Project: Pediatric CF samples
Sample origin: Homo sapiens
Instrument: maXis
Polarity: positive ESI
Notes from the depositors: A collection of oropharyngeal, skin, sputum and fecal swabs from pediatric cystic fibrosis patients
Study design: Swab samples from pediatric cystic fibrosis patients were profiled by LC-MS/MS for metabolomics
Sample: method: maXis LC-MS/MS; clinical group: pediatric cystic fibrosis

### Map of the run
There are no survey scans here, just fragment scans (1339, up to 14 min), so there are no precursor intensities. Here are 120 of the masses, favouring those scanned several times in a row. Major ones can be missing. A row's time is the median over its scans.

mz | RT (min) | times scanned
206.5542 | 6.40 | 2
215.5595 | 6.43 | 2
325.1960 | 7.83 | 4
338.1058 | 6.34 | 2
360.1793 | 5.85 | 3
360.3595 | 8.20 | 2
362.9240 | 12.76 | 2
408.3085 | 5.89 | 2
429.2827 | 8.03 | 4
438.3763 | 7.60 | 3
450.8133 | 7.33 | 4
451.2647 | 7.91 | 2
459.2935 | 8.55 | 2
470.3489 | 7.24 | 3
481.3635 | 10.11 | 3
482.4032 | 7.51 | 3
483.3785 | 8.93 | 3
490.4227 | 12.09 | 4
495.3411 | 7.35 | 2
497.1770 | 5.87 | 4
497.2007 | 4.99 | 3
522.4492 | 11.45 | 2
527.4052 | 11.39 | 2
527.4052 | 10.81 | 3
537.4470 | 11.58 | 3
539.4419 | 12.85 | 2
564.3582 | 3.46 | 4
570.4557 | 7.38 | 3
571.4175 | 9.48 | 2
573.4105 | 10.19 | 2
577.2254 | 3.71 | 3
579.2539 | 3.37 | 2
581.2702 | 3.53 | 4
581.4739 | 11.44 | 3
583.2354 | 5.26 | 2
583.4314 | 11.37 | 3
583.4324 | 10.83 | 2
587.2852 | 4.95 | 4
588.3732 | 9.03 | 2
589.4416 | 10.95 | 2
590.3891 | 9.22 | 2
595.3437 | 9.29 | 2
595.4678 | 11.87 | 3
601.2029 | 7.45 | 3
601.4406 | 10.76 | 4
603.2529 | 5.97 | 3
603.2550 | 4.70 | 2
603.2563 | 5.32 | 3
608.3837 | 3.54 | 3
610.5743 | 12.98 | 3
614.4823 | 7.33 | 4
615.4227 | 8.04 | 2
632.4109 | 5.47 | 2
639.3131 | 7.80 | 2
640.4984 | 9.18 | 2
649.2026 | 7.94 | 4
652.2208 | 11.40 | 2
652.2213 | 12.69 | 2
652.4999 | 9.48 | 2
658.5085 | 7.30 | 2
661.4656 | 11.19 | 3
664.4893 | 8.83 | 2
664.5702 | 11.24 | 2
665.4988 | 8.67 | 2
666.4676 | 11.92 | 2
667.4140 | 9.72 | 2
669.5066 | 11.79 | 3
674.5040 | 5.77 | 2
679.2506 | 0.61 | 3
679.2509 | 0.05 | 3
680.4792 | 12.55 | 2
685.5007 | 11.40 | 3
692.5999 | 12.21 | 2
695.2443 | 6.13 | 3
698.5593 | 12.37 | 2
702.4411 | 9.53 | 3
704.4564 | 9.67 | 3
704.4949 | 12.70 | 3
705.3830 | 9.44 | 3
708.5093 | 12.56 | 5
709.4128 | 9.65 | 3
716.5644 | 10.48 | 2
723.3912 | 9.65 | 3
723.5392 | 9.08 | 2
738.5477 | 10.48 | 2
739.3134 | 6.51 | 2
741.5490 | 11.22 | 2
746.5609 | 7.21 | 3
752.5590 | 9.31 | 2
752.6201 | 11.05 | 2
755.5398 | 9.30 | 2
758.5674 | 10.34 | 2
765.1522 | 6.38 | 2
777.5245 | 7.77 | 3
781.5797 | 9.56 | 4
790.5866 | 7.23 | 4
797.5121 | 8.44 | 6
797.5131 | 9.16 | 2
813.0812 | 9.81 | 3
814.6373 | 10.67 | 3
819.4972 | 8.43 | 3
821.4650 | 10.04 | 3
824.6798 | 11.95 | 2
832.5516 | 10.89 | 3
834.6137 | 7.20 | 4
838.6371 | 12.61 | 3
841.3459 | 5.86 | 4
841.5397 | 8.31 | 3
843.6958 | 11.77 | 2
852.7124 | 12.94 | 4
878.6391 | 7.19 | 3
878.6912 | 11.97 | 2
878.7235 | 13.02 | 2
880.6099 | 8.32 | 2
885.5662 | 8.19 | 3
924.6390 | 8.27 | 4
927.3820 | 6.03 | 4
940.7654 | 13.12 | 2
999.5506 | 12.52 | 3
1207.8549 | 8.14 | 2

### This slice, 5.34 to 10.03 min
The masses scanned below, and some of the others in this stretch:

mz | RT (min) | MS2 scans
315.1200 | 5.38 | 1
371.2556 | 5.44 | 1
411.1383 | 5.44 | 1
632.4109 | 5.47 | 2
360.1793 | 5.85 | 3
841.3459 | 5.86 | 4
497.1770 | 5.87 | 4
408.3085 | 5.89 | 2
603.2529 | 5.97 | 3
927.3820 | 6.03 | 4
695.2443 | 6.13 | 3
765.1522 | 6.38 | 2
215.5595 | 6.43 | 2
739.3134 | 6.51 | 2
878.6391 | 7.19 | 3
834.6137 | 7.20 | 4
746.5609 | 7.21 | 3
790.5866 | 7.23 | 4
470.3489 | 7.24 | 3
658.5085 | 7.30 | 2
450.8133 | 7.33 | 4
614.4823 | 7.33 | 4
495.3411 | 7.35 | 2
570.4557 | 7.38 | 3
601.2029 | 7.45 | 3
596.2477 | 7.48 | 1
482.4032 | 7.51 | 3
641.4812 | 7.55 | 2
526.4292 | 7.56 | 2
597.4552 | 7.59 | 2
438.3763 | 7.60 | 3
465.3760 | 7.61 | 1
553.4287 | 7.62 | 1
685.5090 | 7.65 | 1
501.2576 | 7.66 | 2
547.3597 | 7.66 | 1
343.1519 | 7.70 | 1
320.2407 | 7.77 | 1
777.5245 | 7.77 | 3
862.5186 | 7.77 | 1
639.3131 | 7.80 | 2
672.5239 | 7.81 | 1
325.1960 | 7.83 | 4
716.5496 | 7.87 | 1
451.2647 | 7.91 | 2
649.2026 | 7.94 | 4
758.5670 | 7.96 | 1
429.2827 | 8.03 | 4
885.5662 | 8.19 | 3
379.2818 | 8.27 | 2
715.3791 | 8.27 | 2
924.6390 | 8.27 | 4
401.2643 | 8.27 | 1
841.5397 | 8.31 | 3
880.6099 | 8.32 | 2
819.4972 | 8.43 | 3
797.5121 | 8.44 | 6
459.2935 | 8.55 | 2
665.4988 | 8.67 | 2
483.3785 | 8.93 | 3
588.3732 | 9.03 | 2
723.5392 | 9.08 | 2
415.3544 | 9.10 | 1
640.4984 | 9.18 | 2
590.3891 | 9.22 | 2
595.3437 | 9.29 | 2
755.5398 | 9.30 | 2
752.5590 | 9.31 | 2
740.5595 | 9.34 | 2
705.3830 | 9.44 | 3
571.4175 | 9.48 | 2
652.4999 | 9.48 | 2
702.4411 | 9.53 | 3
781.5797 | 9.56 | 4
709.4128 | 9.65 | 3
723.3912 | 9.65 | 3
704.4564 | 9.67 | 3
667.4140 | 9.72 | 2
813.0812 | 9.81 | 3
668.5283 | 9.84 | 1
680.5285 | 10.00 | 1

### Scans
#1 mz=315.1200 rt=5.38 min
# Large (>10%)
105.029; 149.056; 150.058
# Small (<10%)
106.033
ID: Composition C18H19O5+; not identified further. This scan alone may not settle the call. Much of the strong signal is not assigned to this ion.

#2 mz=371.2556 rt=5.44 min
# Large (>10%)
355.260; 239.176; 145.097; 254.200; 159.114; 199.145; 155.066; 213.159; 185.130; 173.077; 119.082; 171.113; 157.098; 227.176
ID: Formula: undetermined. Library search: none.

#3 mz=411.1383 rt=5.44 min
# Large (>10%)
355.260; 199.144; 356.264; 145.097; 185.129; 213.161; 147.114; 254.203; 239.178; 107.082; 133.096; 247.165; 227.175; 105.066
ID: Small ions: 105.066 C3H9N2O2+. Formula: undetermined. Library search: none.

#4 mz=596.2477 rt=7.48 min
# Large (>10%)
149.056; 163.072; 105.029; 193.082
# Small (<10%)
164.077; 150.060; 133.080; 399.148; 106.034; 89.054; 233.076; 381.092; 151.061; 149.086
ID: Best ion formula, uncertain: C32H38NO10+. This ion alone may not settle the call. Much of the strong signal is not assigned to this ion.

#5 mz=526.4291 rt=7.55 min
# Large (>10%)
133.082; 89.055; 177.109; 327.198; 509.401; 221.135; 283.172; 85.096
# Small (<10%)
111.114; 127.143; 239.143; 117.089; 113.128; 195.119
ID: Best ion formula, uncertain: C27H60NO8+. This scan alone may not settle the call. Much of the strong signal is not assigned to this ion.

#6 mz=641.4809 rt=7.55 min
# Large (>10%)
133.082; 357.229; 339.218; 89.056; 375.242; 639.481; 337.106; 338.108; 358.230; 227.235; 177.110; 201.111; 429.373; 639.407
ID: Best ion formula, uncertain: C33H69O11+. This scan alone may not settle the call. Much of the strong signal is not assigned to this ion.

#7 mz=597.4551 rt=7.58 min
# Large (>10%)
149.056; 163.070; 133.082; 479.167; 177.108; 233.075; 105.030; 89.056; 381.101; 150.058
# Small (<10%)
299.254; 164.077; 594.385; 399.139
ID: Best ion formula, uncertain: C31H65O10+. This scan alone may not settle the call. Much of the strong signal is not assigned to this ion.

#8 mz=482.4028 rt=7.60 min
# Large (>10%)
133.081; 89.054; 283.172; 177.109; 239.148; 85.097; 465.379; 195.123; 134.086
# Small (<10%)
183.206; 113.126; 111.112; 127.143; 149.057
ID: Composition C25H56NO7+; not identified further. This scan alone may not settle the call. Much of the strong signal is not assigned to this ion.

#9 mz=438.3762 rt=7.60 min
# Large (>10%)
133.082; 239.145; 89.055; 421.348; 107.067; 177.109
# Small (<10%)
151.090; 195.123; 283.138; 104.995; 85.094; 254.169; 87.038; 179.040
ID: Best ion formula, uncertain: C23H52NO6+. This scan alone may not settle the call. Much of the strong signal is not assigned to this ion.

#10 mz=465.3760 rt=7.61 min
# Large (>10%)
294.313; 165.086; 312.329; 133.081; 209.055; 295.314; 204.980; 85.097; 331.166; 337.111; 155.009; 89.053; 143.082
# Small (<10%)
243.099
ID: Best ion formula, uncertain: C25H53O7+. This scan alone may not settle the call. Much of the strong signal is not assigned to this ion.

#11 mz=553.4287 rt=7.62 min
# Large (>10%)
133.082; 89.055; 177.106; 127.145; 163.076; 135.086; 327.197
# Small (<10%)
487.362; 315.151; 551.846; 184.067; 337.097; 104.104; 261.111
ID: Best ion formula, uncertain: C29H61O9+. Much of the strong signal is not assigned to this ion.

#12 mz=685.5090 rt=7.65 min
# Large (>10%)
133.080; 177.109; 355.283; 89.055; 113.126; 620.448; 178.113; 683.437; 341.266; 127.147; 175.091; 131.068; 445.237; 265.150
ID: Best ion formula, uncertain: C35H73O12+. Much of the strong signal is not assigned to this ion.

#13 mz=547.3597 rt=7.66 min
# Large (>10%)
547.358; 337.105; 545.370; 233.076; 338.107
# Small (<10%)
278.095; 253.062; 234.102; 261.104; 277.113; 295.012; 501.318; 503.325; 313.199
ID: Formula: undetermined. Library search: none.

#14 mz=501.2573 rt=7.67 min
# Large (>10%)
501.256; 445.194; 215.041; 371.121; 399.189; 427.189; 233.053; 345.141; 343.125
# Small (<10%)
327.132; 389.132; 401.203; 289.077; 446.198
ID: Mass differences fit C4H8 to 445.194. Formula: undetermined. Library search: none.

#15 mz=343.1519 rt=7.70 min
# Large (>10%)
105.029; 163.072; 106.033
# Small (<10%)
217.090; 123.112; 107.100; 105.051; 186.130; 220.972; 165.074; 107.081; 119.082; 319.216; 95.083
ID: Composition C20H23O5+; not identified further. Much of the strong signal is not assigned to this ion.

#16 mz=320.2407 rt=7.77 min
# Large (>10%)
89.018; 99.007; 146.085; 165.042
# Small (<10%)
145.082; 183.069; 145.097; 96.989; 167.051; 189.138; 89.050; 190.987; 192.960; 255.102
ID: Best ion formula, uncertain: C16H34NO5+. This scan alone may not settle the call. Much of the strong signal is not assigned to this ion.

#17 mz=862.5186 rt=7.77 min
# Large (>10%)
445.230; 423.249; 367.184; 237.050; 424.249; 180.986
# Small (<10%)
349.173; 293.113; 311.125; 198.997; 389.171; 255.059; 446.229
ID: [2M+NH4]+ of C20H39O7P; best candidate, uncertain: dibutyl 2-dibutoxyphosphorylbutanedioate, CCCCOC(=O)CC(C(=O)OCCCC)P(=O)(OCCCC)OCCCC. This ion alone may not settle the call. Estimated probability 0.54.
Peak assignments: 293.113 C12H22O6P+; 423.249 C20H40O7P+

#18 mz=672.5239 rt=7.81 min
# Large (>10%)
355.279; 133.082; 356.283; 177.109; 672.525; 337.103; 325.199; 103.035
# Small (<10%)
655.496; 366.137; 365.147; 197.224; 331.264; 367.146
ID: Best ion formula, uncertain: C34H74NO11+. This scan alone may not settle the call. Much of the strong signal is not assigned to this ion.

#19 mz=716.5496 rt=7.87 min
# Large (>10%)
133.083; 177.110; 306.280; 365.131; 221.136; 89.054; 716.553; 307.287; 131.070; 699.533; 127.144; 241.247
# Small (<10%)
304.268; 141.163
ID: Best ion formula, uncertain: C36H78NO12+. This scan alone may not settle the call. Much of the strong signal is not assigned to this ion.

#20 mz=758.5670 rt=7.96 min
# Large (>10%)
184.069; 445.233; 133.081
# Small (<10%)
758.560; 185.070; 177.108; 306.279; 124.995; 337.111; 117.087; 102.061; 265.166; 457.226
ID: Composition C42H81NO8P+; not identified further.

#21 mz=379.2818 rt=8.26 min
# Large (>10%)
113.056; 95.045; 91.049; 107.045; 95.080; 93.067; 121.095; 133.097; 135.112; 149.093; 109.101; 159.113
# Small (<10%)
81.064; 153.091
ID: Best ion formula, uncertain: C23H39O4+. This scan alone may not settle the call. Much of the strong signal is not assigned to this ion.

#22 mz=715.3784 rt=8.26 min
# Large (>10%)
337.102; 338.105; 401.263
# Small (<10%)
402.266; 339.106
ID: Candidate ion formulas, none certain: C38H55N2O11+ 0.12. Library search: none.

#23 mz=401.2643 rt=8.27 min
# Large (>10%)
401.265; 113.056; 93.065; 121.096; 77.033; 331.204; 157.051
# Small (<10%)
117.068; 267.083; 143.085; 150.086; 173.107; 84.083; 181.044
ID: Best ion formula, uncertain: C23H38NaO4+. This ion alone may not settle the call. Much of the strong signal is not assigned to this ion.

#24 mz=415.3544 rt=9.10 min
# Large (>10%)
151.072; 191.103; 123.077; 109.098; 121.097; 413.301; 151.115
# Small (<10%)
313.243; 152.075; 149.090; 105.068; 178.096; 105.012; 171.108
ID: Best ion formula, uncertain: C28H47O2+. This scan alone may not settle the call. Much of the strong signal is not assigned to this ion.

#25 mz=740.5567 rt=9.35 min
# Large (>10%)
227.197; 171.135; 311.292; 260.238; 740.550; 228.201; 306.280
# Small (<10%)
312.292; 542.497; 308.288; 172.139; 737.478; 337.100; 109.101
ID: Best ion formula, uncertain: C42H79NO7P+. This ion alone may not settle the call. Much of the strong signal is not assigned to this ion.

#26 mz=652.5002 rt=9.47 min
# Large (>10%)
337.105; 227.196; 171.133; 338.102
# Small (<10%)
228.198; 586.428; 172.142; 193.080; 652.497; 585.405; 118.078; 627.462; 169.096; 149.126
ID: Best ion formula, uncertain: C34H70NO10+. The call may need more than this one scan. Much of the strong signal is not assigned to this ion.

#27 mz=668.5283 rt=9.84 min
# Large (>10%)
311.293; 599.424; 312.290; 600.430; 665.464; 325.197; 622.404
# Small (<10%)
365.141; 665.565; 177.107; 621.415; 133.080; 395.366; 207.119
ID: Best ion formula, uncertain: C35H74NO10+. Estimated probability 0.59.
Peak assignments: 311.293 C20H39O2+; 312.290 C19H38NO2+

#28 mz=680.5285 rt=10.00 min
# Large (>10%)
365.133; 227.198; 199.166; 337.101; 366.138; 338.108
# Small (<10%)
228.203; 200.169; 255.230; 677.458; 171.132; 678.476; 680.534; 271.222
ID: Best ion formula, uncertain: C36H74NO10+.

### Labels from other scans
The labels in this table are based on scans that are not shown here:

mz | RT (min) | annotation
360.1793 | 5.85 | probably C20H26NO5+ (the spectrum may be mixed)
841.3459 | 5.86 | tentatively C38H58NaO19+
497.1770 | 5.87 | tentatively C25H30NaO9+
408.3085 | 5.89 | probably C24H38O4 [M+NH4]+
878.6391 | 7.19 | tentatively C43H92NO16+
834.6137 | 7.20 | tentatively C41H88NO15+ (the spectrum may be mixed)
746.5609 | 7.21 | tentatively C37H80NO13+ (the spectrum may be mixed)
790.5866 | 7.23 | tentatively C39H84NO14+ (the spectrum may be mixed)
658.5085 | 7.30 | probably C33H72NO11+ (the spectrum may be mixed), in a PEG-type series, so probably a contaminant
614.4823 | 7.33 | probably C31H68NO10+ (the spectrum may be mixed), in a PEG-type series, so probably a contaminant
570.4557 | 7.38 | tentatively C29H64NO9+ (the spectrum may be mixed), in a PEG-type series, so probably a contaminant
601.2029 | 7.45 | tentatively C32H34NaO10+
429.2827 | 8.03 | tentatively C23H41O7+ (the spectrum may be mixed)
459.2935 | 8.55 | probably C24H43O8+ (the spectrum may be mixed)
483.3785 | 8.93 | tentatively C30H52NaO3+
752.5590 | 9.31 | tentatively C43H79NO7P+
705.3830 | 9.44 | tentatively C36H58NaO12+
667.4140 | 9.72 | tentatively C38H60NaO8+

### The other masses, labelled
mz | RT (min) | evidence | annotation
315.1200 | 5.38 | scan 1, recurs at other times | probably C18H19O5+ (the spectrum may be mixed) (perhaps background, or a peak's tail)
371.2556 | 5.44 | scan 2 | unassigned
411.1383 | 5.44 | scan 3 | unassigned
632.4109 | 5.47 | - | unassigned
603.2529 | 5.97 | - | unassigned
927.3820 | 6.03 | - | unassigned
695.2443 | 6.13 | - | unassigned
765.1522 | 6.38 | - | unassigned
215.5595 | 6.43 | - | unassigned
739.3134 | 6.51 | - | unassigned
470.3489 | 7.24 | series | probably a PEG-type polymer or detergent, one of a series 44.026 Da apart in neutral mass
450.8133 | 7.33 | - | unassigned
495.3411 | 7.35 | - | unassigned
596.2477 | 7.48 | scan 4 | tentatively C32H38NO10+ (the spectrum may be mixed)
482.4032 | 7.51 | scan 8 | probably C25H56NO7+ (the spectrum may be mixed), in a PEG-type series, so probably a contaminant
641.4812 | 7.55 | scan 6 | tentatively C33H69O11+ (the spectrum may be mixed)
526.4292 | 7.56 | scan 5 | tentatively C27H60NO8+ (the spectrum may be mixed), in a PEG-type series, so probably a contaminant
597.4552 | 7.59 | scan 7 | tentatively C31H65O10+ (the spectrum may be mixed)
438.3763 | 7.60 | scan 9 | tentatively C23H52NO6+ (the spectrum may be mixed), in a PEG-type series, so probably a contaminant
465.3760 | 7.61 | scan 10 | tentatively C25H53O7+ (the spectrum may be mixed)
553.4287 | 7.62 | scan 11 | tentatively C29H61O9+ (the spectrum may be mixed)
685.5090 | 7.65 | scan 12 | tentatively C35H73O12+ (the spectrum may be mixed)
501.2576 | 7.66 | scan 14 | unassigned
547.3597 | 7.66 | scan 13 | unassigned
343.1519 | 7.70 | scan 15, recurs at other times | probably C20H23O5+ (the spectrum may be mixed) (perhaps background, or a peak's tail)
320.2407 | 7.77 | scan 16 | tentatively C16H34NO5+ (the spectrum may be mixed)
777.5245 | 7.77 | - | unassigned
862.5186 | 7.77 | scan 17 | tentatively dibutyl 2-dibutoxyphosphorylbutanedioate, C20H39O7P [2M+NH4]+, usually a lab contaminant
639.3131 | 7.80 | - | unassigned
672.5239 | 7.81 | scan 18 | tentatively C34H74NO11+ (the spectrum may be mixed)
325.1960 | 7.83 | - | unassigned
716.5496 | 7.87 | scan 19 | tentatively C36H78NO12+ (the spectrum may be mixed)
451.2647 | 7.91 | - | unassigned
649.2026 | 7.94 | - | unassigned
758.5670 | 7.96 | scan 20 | probably C42H81NO8P+
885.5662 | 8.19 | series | probably a PEG-type polymer or detergent, one of a series 44.026 Da apart in neutral mass
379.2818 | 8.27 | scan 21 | tentatively C23H39O4+ (the spectrum may be mixed)
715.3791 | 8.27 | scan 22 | unassigned
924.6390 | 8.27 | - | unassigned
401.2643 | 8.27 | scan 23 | tentatively C23H38NaO4+ (the spectrum may be mixed)
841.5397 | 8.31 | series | probably a PEG-type polymer or detergent, one of a series 44.026 Da apart in neutral mass
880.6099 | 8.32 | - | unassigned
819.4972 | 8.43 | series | probably a PEG-type polymer or detergent, one of a series 44.026 Da apart in neutral mass
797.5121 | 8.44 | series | probably a PEG-type polymer or detergent, one of a series 44.026 Da apart in neutral mass
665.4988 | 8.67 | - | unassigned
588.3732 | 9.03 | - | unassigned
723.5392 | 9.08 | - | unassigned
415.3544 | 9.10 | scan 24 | tentatively C28H47O2+ (the spectrum may be mixed)
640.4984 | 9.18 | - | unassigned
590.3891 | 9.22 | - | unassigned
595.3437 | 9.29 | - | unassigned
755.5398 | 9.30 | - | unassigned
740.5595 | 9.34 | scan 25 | tentatively C42H79NO7P+ (the spectrum may be mixed)
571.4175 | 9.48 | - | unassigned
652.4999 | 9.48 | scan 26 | tentatively C34H70NO10+ (the spectrum may be mixed)
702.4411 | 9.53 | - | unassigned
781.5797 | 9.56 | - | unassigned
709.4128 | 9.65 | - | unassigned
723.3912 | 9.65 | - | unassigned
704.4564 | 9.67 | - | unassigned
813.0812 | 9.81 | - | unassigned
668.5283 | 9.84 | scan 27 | tentatively C35H74NO10+
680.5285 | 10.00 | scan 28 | tentatively C36H74NO10+